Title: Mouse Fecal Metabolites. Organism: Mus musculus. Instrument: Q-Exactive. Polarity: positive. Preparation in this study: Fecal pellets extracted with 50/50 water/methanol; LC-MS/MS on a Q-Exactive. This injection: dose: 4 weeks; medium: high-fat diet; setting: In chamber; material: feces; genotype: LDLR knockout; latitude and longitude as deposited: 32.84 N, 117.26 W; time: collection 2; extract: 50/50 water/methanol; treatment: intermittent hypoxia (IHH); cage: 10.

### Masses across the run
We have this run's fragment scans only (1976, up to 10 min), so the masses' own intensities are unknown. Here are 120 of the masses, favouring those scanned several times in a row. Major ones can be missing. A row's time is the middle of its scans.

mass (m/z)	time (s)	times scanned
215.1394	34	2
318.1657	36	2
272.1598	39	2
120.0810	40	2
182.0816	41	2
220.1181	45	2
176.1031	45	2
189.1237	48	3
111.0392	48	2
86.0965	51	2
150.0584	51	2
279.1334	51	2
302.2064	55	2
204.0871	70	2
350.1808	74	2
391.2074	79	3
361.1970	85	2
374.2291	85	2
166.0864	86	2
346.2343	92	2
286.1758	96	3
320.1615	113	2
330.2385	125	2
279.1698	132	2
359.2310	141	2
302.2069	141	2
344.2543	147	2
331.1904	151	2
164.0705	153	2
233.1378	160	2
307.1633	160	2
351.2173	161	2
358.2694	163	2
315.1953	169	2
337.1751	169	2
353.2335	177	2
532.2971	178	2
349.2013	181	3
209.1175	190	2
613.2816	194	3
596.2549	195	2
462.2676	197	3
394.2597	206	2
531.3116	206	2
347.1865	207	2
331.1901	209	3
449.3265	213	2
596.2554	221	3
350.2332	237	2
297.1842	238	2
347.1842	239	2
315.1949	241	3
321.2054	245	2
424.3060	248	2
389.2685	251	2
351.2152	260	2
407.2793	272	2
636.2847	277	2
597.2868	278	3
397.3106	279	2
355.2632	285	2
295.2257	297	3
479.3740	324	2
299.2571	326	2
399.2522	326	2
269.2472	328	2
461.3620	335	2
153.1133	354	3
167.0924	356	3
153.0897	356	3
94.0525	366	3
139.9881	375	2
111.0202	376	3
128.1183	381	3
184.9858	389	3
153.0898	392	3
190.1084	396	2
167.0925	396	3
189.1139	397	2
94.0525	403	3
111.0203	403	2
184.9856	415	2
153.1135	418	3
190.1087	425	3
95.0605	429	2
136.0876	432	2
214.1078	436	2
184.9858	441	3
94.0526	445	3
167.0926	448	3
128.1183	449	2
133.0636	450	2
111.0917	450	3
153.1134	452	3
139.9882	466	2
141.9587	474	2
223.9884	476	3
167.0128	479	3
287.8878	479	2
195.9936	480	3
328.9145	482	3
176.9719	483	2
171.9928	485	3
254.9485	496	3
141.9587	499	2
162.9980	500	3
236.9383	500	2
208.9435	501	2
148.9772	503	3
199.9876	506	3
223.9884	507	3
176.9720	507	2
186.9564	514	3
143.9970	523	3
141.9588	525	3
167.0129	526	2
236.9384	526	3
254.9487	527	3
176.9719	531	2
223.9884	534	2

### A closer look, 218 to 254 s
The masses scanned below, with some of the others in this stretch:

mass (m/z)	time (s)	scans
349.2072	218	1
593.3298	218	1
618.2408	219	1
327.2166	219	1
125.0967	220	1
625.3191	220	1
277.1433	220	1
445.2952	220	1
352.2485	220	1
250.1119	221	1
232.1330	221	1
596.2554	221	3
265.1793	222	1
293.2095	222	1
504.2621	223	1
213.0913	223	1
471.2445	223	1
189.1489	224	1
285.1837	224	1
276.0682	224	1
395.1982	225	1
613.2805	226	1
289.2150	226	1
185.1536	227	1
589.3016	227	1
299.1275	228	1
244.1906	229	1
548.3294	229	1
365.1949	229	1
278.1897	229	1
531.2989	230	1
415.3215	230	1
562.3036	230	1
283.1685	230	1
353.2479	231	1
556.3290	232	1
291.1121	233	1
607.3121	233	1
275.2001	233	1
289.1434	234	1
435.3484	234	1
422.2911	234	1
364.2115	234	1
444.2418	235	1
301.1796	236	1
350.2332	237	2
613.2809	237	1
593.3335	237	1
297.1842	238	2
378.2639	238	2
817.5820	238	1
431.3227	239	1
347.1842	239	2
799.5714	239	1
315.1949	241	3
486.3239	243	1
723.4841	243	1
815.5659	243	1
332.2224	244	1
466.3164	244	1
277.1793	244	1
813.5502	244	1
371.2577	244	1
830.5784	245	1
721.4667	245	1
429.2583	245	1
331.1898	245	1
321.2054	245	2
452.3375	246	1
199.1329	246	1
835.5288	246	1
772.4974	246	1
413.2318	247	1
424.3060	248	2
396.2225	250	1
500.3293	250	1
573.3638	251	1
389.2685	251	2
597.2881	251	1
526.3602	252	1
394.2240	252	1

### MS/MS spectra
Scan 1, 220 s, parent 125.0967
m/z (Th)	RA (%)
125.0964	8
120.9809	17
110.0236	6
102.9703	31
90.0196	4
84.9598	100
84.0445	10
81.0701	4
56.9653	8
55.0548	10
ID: Best ion formula, uncertain: C8H13O+. Possibly formed in the source. Some main peaks are unassigned, so the spectrum may be mixed.

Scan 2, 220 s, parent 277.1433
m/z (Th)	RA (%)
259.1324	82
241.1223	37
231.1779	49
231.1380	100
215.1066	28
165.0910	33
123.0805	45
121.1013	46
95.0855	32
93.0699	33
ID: Composition C16H21O4+; not identified further.
Structure candidates, most likely first: CC1=C(C)C(=O)C(CCC2(C)CCC(=O)O2)=C(C)C1=O as [M+H]+ (17%) | Tocopheronic acid, CC1=C(C)C(=O)C(CCC(C)(O)CCC(=O)O)=C(C)C1=O as [M+H-H2O]+ (11%) | CC(=CCC1=C(C)C(=O)C(C)=C(C)C1=O)CCC(=O)O as [M+H]+ (9%) | something else (63%)
Assigned peaks: m/z 93.0699 C7H9+ | m/z 95.0855 C7H11+ | m/z 121.1013 C9H13+ | m/z 123.0805 C8H11O+ | m/z 165.0910 C10H13O2+ | m/z 215.1066 C14H15O2+ (C2H6O2 lost) | m/z 231.1380 C15H19O2+ (CH2O2 lost) | m/z 241.1223 C16H17O2+ (2 H2O lost) | m/z 259.1324 C16H19O3+ (H2O lost)

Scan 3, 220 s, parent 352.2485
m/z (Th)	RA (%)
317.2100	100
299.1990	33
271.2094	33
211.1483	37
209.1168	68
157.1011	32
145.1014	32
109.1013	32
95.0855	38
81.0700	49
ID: Composition C20H34NO4+; not identified further. This ion alone may not settle the call.
Assigned peaks: m/z 81.0700 C6H9+ | m/z 95.0855 C7H11+ | m/z 109.1013 C8H13+ | m/z 145.1014 C11H13+ | m/z 157.1011 C12H13+ | m/z 209.1168 C12H17O3+ | m/z 299.1990 C20H27O2+ (2 H2O + NH3 lost) | m/z 317.2100 C20H29O3+ (H2O + NH3 lost)

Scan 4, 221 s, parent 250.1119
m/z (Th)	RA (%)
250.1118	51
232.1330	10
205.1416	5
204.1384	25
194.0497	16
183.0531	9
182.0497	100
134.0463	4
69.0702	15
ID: Composition C11H16N5S+; not identified further.
Assigned peaks: m/z 69.0702 C5H9+ | m/z 182.0497 C6H8N5S+ (C5H8 lost) | m/z 194.0497 C7H8N5S+ (C4H8 lost) | m/z 204.1384 C11H16N4+• | m/z 250.1118 precursor

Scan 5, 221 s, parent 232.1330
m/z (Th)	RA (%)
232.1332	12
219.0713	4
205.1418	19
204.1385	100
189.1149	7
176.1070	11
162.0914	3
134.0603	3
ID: Composition C14H18NO2+; not identified further.
Assigned peaks: m/z 176.1070 C11H14NO+ (C3H4O lost) | m/z 204.1385 C13H18NO+ (CO lost) | m/z 232.1332 precursor

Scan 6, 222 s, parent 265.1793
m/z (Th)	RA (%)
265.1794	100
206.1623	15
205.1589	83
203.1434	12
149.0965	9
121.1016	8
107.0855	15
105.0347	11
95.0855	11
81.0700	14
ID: Composition C16H25O3+; not identified further.
Assigned peaks: m/z 81.0700 C6H9+ | m/z 95.0855 C7H11+ | m/z 105.0347 C7H5O+ | m/z 107.0855 C8H11+ | m/z 121.1016 C9H13+ | m/z 149.0965 C10H13O+ | m/z 203.1434 C14H19O+ (C2H6O2 lost) | m/z 205.1589 C14H21O+ (C2H4O2 lost) | m/z 265.1794 precursor

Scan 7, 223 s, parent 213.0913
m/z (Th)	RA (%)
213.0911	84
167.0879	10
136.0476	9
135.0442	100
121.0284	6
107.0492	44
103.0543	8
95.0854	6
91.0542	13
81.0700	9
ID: Composition C14H13O2+; not identified further.
Assigned peaks: m/z 81.0700 C6H9+ | m/z 91.0542 C7H7+ | m/z 103.0543 C8H7+ | m/z 107.0492 C7H7O+ | m/z 121.0284 C7H5O2+ (C7H8 lost) | m/z 135.0442 C8H7O2+ (C6H6 lost) | m/z 213.0911 precursor

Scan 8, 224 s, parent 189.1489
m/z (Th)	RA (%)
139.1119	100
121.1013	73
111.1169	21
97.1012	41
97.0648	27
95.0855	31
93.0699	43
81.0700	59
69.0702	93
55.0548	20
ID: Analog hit: 10-Methoxy-10-oxodecanoic acid | COC(=O)CCCCCCCCC(=O)O | [M+H]+ | delta -27.9949 | -CO. That gives C10H20O3 ([M+H]+). The scaffold is a hypothesis.
Assigned peaks: m/z 55.0548 C4H7+ | m/z 69.0702 C5H9+ | m/z 81.0700 C6H9+ | m/z 93.0699 C7H9+ | m/z 95.0855 C7H11+ | m/z 97.0648 C6H9O+ | m/z 97.1012 C7H13+ (C3H8O3 lost) | m/z 111.1169 C8H15+ (C2H6O3 lost) | m/z 121.1013 C9H13+ | m/z 139.1119 C9H15O+

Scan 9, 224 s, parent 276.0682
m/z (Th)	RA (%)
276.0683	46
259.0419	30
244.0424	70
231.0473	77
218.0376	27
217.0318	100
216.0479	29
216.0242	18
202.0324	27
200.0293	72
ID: Composition C14H14NO3S+; not identified further.
Assigned peaks: m/z 200.0293 C12H8OS+• | m/z 202.0324 C11H8NOS+ (C3H6O2 lost) | m/z 216.0242 C12H8O2S+• | m/z 216.0479 C12H10NOS+ (C2H4O2 lost) | m/z 217.0318 C12H9O2S+ (C2H5NO lost) | m/z 231.0473 C13H11O2S+ (CH3NO lost) | m/z 244.0424 C13H10NO2S+ (CH4O lost) | m/z 259.0419 C14H11O3S+ (NH3 lost) | m/z 276.0683 precursor

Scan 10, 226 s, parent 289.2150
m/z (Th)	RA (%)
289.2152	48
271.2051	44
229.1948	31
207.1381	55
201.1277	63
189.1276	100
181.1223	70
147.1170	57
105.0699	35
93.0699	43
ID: Composition C19H29O2+; not identified further.
Assigned peaks: m/z 93.0699 C7H9+ | m/z 105.0699 C8H9+ | m/z 147.1170 C11H15+ | m/z 181.1223 C11H17O2+ | m/z 189.1276 C13H17O+ | m/z 201.1277 C14H17O+ (C5H12O lost) | m/z 207.1381 C13H19O2+ (C6H10 lost) | m/z 229.1948 C17H25+ (C2H4O2 lost) | m/z 271.2051 C19H27O+ (H2O lost) | m/z 289.2152 precursor

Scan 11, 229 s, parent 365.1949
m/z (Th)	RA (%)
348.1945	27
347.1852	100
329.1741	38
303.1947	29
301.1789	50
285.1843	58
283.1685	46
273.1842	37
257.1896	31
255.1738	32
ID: Ion C20H29O6+, likely [M+H]+ of C20H28O6; structure open.
Assigned peaks: m/z 255.1738 C18H23O+ | m/z 257.1896 C18H25O+ | m/z 273.1842 C18H25O2+ (C2H4O4 lost) | m/z 283.1685 C19H23O2+ | m/z 285.1843 C19H25O2+ (CH4O4 lost) | m/z 301.1789 C19H25O3+ (CH2O2 + H2O lost) | m/z 303.1947 C19H27O3+ (CH2O3 lost) | m/z 329.1741 C20H25O4+ (2 H2O lost) | m/z 347.1852 C20H27O5+ (H2O lost) | m/z 348.1945 C20H28O5+•

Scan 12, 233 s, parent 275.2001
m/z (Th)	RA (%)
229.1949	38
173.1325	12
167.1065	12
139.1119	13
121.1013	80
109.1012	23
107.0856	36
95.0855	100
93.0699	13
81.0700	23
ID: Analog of 7-ethenyl-1,4a,7-trimethyl-3,4,4b,5,6,9,10,10a-octahydro-2H-phenanthrene-1-carboxylic acid (C=CC1(C)C=C2CCC3C(C)(C(=O)O)CCCC3(C)C2CC1); mass difference -28.0313, -C2H4. That gives C18H26O2 ([M+H]+). The scaffold is a hypothesis.
Assigned peaks: m/z 81.0700 C6H9+ | m/z 93.0699 C7H9+ | m/z 95.0855 C7H11+ | m/z 107.0856 C8H11+ | m/z 109.1012 C8H13+ | m/z 121.1013 C9H13+ | m/z 139.1119 C9H15O+ | m/z 167.1065 C10H15O2+ | m/z 173.1325 C13H17+ | m/z 229.1949 C17H25+ (CH2O2 lost)

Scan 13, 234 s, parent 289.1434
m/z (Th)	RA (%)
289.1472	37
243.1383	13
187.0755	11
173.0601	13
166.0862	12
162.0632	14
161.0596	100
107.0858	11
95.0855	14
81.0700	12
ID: Ion C17H21O4+, likely [M+H]+ of C17H20O4; structure open.
Structure candidates for C17H20O4 [M+H]+, most likely first: CC1(C(=O)O)CCCC2(C)c3ccc(O)cc3C(=O)CC12 (44%) | something else (56%)
Assigned peaks: m/z 81.0700 C6H9+ | m/z 95.0855 C7H11+ | m/z 107.0858 C8H11+ | m/z 161.0596 C10H9O2+ | m/z 173.0601 C11H9O2+ | m/z 187.0755 C12H11O2+ | m/z 243.1383 C16H19O2+ (CH2O2 lost)

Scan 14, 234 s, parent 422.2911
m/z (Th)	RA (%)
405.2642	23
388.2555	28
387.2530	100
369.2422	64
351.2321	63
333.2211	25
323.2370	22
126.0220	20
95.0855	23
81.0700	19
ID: Composition C24H40NO5+; not identified further.
Assigned peaks: m/z 81.0700 C6H9+ | m/z 95.0855 C7H11+ | m/z 323.2370 C23H31O+ | m/z 333.2211 C24H29O+ | m/z 351.2321 C24H31O2+ | m/z 369.2422 C24H33O3+ (2 H2O + NH3 lost) | m/z 387.2530 C24H35O4+ (H2O + NH3 lost) | m/z 405.2642 C24H37O5+ (NH3 lost)

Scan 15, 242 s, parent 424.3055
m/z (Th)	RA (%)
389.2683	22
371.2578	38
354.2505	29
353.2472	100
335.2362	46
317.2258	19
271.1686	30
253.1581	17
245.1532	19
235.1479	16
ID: [M+NH4]+ of C24H38O5; best candidate, uncertain: 7-Ketodeoxycholic acid, CC(CCC(=O)O)C1CCC2C3C(=O)CC4CC(O)CCC4(C)C3CC(O)C12C.
Structure candidates for C24H38O5 [M+NH4]+, most likely first: 7-Ketodeoxycholic acid, CC(CCC(=O)O)C1CCC2C3C(=O)CC4CC(O)CCC4(C)C3CC(O)C12C (66%) | something else (34%)
Assigned peaks: m/z 335.2362 C24H31O+ | m/z 353.2472 C24H33O2+ | m/z 371.2578 C24H35O3+ (2 H2O + NH3 lost) | m/z 389.2683 C24H37O4+ (H2O + NH3 lost)

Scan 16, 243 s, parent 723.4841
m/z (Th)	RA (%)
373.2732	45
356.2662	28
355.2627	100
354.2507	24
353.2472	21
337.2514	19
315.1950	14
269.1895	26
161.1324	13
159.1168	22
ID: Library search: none. No formula scored well. Small ions: 161.1324 C12H17+, 159.1168 C12H15+.

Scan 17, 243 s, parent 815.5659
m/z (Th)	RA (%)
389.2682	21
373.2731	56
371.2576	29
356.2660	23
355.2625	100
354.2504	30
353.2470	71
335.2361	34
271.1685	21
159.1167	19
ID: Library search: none. No formula scored well. Small ions: 159.1167 C12H15+.

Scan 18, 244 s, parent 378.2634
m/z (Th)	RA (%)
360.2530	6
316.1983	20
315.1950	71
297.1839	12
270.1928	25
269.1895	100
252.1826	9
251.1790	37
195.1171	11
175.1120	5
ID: Ion C22H36NO4+, likely [M+NH4]+ of C22H32O4; structure open. Class: Prenol lipids.
Assigned peaks: m/z 175.1120 C12H15O+ | m/z 195.1171 C15H15+ | m/z 251.1790 C19H23+ | m/z 269.1895 C19H25O+ | m/z 297.1839 C20H25O2+ | m/z 315.1950 C20H27O3+ | m/z 360.2530 C22H34NO3+ (H2O lost)

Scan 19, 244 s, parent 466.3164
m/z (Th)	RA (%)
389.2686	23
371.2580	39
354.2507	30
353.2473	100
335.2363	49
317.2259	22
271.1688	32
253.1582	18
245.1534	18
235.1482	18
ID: Ion C26H44NO6+, likely [M+NH4]+ of C26H40O6; structure open.
Assigned peaks: m/z 235.1482 C18H19+ | m/z 245.1534 C16H21O2+ | m/z 253.1582 C18H21O+ | m/z 317.2259 C24H29+ | m/z 335.2363 C24H31O+ | m/z 353.2473 C24H33O2+ | m/z 371.2580 C24H35O3+ | m/z 389.2686 C24H37O4+ (C2H7NO2 lost)

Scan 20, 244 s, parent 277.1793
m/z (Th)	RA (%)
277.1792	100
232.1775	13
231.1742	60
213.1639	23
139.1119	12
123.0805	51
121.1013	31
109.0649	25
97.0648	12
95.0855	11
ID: [M+H]+ of C17H24O3; best candidate, uncertain: 13-Keto-8(14)-Podocarpen-18-oic acid, CC1(C(=O)O)CCCC2(C)C3CCC(=O)C=C3CCC12.
Structure candidates for C17H24O3 [M+H]+, most likely first: 13-Keto-8(14)-Podocarpen-18-oic acid, CC1(C(=O)O)CCCC2(C)C3CCC(=O)C=C3CCC12 (61%) | something else (39%)
Assigned peaks: m/z 95.0855 C7H11+ | m/z 97.0648 C6H9O+ | m/z 109.0649 C7H9O+ | m/z 121.1013 C9H13+ | m/z 123.0805 C8H11O+ | m/z 139.1119 C9H15O+ | m/z 213.1639 C16H21+ (CH2O2 + H2O lost) | m/z 231.1742 C16H23O+ (CH2O2 lost) | m/z 277.1792 precursor

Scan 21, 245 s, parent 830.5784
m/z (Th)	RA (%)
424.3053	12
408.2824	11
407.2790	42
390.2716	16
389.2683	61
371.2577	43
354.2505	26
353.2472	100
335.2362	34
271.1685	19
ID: Appears at about the same time as scan 15, and together they fit one molecule, C24H38O5, as [M+NH4]+ there and [2M+NH4]+ here. From this scan alone: Likely 3-alpha-7-beta-12-keto, CC(CCC(=O)O)C1CCC2C3C(O)CC4CC(O)CCC4(C)C3CC(=O)C12C or a close isomer (C24H38O5, [2M+NH4]+). This ion alone may not settle the call.
Assigned peaks: m/z 271.1685 C18H23O2+ | m/z 335.2362 C24H31O+ | m/z 353.2472 C24H33O2+ | m/z 371.2577 C24H35O3+ | m/z 389.2683 C24H37O4+ | m/z 407.2790 C24H39O5+ | m/z 424.3053 C24H42NO5+

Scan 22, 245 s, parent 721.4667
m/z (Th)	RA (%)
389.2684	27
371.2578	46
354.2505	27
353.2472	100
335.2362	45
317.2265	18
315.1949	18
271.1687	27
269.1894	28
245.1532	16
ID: Best ion formula, uncertain: C44H65O8+. This ion alone may not settle the call.
Assigned peaks: m/z 245.1532 C16H21O2+ | m/z 269.1894 C19H25O+ | m/z 271.1687 C18H23O2+ | m/z 315.1949 C20H27O3+ | m/z 317.2265 C24H29+ | m/z 335.2362 C24H31O+ | m/z 353.2472 C24H33O2+ | m/z 371.2578 C24H35O3+ | m/z 389.2684 C24H37O4+

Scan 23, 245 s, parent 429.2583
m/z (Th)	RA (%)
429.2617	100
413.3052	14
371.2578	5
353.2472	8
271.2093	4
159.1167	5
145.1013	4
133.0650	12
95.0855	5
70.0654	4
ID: Elutes with scan 15, and the two masses fit one molecule, C24H38O5, as [M+NH4]+ there and [M+Na]+ here. Without that clue: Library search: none. No formula scored well. Small ions: 159.1167 C12H15+, 145.1013 C11H13+, 95.0855 C7H11+, 70.0654 C4H8N+. Often a marker: 70.0654 (proline immonium); isomers are possible.

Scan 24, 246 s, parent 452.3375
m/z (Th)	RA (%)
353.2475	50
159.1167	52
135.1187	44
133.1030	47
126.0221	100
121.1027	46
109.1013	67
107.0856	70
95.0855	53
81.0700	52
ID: Best ion formula, uncertain: C26H46NO5+.
Assigned peaks: m/z 81.0700 C6H9+ | m/z 95.0855 C7H11+ | m/z 107.0856 C8H11+ | m/z 109.1013 C8H13+ | m/z 159.1167 C12H15+ | m/z 353.2475 C24H33O2+

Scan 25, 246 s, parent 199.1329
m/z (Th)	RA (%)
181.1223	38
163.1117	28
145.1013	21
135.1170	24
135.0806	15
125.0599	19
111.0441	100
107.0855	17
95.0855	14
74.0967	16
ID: Composition C11H19O3+; not identified further.
Assigned peaks: m/z 95.0855 C7H11+ | m/z 107.0855 C8H11+ (C3H8O3 lost) | m/z 111.0441 C6H7O2+ (C5H12O lost) | m/z 125.0599 C7H9O2+ (C4H10O lost) | m/z 135.0806 C9H11O+ | m/z 135.1170 C10H15+ (CH2O2 + H2O lost) | m/z 145.1013 C11H13+ (3 H2O lost) | m/z 163.1117 C11H15O+ (2 H2O lost) | m/z 181.1223 C11H17O2+ (H2O lost)

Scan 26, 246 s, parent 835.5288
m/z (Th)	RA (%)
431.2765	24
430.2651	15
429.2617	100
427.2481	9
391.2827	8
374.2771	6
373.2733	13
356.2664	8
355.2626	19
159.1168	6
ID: Elutes with scan 21, and the two masses fit one molecule, C24H38O5, as [2M+NH4]+ there and [2M+Na]+ here. That would make the ion C48H76NaO10+.
Assigned peaks: m/z 159.1168 C12H15+

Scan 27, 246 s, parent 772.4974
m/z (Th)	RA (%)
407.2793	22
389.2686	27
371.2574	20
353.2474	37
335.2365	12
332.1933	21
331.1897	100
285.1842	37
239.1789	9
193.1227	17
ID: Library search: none. No formula scored well.

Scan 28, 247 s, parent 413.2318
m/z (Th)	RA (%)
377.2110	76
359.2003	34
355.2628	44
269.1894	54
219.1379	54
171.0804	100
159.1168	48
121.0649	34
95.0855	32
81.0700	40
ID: Best ion formula, uncertain: C25H33O5+.
Assigned peaks: m/z 81.0700 C6H9+ | m/z 95.0855 C7H11+ | m/z 121.0649 C8H9O+ | m/z 159.1168 C12H15+ | m/z 171.0804 C12H11O+ | m/z 219.1379 C14H19O2+ | m/z 269.1894 C19H25O+ | m/z 359.2003 C25H27O2+ (3 H2O lost) | m/z 377.2110 C25H29O3+ (2 H2O lost)

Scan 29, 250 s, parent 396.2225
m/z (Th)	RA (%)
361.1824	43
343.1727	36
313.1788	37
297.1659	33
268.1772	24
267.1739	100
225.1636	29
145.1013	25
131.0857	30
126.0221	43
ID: Best ion formula, uncertain: C21H34NO4S+.
Assigned peaks: m/z 131.0857 C10H11+ | m/z 145.1013 C11H13+ | m/z 225.1636 C17H21+ | m/z 267.1739 C19H23O+ | m/z 297.1659 C20H25S+ | m/z 313.1788 C20H25O3+ | m/z 343.1727 C21H27O2S+ (2 H2O + NH3 lost) | m/z 361.1824 C21H29O3S+ (H2O + NH3 lost)

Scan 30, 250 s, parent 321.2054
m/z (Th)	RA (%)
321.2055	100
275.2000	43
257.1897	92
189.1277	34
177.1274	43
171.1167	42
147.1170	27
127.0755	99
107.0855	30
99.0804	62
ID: Ion C19H29O4+, likely [M+H]+ of C19H28O4; structure open.
Assigned peaks: m/z 99.0804 C6H11O+ | m/z 107.0855 C8H11+ | m/z 127.0755 C7H11O2+ | m/z 147.1170 C11H15+ | m/z 171.1167 C13H15+ | m/z 177.1274 C12H17O+ | m/z 189.1277 C13H17O+ | m/z 257.1897 C18H25O+ (CH2O2 + H2O lost) | m/z 275.2000 C18H27O2+ (CH2O2 lost) | m/z 321.2055 precursor

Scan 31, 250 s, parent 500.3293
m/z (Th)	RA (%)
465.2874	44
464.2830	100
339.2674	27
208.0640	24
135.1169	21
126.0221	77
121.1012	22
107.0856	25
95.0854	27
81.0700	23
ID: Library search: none. No formula scored well. Small ions: 135.1169 C10H15+, 121.1012 C9H13+, 107.0856 C8H11+, 95.0854 C7H11+, 81.0700 C6H9+.

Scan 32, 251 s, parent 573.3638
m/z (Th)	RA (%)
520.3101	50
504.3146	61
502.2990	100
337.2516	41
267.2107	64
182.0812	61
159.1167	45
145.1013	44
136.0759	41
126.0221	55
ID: Best ion formula, uncertain: C33H50NO7+. The selected precursor is its M+1 isotope peak.

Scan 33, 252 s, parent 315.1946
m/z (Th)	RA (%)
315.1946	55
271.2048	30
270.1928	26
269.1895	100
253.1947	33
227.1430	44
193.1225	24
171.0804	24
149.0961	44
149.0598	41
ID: Composition C20H27O3+; not identified further.
Assigned peaks: m/z 149.0598 C9H9O2+ | m/z 149.0961 C10H13O+ | m/z 171.0804 C12H11O+ | m/z 193.1225 C12H17O2+ | m/z 227.1430 C16H19O+ (C4H8O2 lost) | m/z 253.1947 C19H25+ (CH2O3 lost) | m/z 269.1895 C19H25O+ (CH2O2 lost) | m/z 271.2048 C19H27O+ (CO2 lost) | m/z 315.1946 precursor

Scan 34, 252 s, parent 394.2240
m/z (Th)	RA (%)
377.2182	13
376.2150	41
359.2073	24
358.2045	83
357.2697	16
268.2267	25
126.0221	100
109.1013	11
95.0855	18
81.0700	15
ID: Ion C18H36NO6S+, likely [M+H]+ of C18H35NO6S; structure open. Class: Fatty Acyls.
Structure candidates for C18H35NO6S [M+H]+, most likely first: O=C(O)CCCCCCCCCCCCCCC(=O)NCCS(=O)(=O)O (in silico) (19%) | something else (81%)
Assigned peaks: m/z 81.0700 C6H9+ | m/z 95.0855 C7H11+ | m/z 109.1013 C8H13+ | m/z 126.0221 C2H8NO3S+ | m/z 268.2267 C16H30NO2+ | m/z 358.2045 C18H32NO4S+ (2 H2O lost) | m/z 376.2150 C18H34NO5S+ (H2O lost)

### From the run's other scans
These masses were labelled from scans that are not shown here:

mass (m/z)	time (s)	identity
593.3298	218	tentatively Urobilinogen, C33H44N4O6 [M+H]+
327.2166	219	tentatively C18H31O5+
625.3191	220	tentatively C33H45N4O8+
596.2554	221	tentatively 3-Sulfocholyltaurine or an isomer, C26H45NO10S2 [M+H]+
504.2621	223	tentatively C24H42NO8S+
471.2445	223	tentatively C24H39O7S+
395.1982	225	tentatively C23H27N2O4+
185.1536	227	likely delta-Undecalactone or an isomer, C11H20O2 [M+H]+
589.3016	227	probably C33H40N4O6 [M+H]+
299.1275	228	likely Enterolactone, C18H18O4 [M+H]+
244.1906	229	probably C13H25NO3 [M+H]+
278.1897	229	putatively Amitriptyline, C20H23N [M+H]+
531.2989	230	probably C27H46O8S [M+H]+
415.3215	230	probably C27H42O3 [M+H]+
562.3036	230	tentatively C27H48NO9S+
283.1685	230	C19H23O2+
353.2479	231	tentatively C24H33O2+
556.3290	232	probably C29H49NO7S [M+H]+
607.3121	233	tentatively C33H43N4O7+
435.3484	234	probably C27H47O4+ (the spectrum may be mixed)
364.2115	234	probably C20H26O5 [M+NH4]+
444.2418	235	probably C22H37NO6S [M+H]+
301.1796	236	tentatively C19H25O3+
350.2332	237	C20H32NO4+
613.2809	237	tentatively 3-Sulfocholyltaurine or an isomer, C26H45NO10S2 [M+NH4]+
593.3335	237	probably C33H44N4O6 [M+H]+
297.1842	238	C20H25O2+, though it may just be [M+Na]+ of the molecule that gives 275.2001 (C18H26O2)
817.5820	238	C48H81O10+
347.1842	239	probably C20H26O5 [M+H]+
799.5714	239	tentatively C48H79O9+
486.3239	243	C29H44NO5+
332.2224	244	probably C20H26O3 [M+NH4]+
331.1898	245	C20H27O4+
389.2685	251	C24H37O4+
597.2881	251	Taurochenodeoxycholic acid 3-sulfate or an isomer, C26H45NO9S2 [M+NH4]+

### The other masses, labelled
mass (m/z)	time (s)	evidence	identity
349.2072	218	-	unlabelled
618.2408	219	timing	probably [M+Na]+ of the molecule that gives 596.2554 (tentatively 3-Sulfocholyltaurine or an isomer)
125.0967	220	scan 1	tentatively C8H13O+ (the spectrum may be mixed)
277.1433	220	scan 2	C16H21O4+
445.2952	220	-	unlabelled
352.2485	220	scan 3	probably C20H34NO4+
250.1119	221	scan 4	C11H16N5S+
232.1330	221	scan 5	C14H18NO2+
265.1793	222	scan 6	C16H25O3+
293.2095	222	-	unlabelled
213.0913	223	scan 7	C14H13O2+
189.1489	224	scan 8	probably C10H20O3 [M+H]+
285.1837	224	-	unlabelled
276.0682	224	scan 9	C14H14NO3S+
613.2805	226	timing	probably [M+NH4]+ of the molecule that gives 596.2554 (tentatively 3-Sulfocholyltaurine or an isomer)
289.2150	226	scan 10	C19H29O2+
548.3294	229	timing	probably [M+NH4]+ of the molecule that gives 531.2989 (C27H46O8S)
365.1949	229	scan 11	probably C20H28O6 [M+H]+
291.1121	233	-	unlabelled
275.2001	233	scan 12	probably C18H26O2 [M+H]+
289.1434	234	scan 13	probably C17H20O4 [M+H]+
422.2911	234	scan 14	C24H40NO5+
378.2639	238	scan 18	probably C22H32O4 [M+NH4]+
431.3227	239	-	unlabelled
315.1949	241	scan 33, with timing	probably [M+H]+ of the molecule that gives 332.2224 (C20H26O3)
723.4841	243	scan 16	unlabelled
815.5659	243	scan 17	unlabelled
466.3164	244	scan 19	probably C26H40O6 [M+NH4]+
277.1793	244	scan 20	tentatively 13-Keto-8(14)-Podocarpen-18-oic acid, C17H24O3 [M+H]+
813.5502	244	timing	probably [2M+H]+ of the molecule that gives 830.5784 (likely 3-alpha-7-beta-12-keto or an isomer)
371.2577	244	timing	probably [M+H-2H2O]+ of the molecule that gives 830.5784 (likely 3-alpha-7-beta-12-keto or an isomer)
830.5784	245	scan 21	likely 3-alpha-7-beta-12-keto or an isomer, C24H38O5 [2M+NH4]+
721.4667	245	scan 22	tentatively C44H65O8+
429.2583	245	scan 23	unlabelled
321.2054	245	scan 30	probably C19H28O4 [M+H]+
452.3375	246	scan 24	tentatively C26H46NO5+
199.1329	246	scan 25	C11H19O3+
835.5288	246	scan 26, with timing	probably [2M+Na]+ of the molecule that gives 830.5784 (likely 3-alpha-7-beta-12-keto or an isomer)
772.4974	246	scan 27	unlabelled
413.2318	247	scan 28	tentatively C25H33O5+
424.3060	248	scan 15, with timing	tentatively 7-Ketodeoxycholic acid, C24H38O5 [M+NH4]+, though it may just be [M+NH4]+ of the molecule that gives 830.5784 (likely 3-alpha-7-beta-12-keto or an isomer)
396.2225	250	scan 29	tentatively C21H34NO4S+
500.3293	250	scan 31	unlabelled
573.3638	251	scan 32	perhaps an isotope peak of C33H50NO7+
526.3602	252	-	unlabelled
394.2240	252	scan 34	probably C18H35NO6S [M+H]+

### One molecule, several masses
- At 221 s, 3 masses probably come from one molecule, tentatively 3-Sulfocholyltaurine or an isomer (C26H45NO10S2): 596.2554 [M+H]+, 618.2408 [M+Na]+ and 613.2805 [M+NH4]+.
- At 230 s, 2 masses probably come from one molecule, C27H46O8S: 531.2989 [M+H]+ and 548.3294 [M+NH4]+.
- At 244 s, 2 masses probably come from one molecule, C20H26O3: 332.2224 [M+NH4]+ and 315.1949 [M+H]+.
- At 245 s, 4 masses probably come from one molecule, likely 3-alpha-7-beta-12-keto or an isomer (C24H38O5): 830.5784 [2M+NH4]+, 371.2577 [M+H-2H2O]+, 813.5502 [2M+H]+ and 835.5288 [2M+Na]+.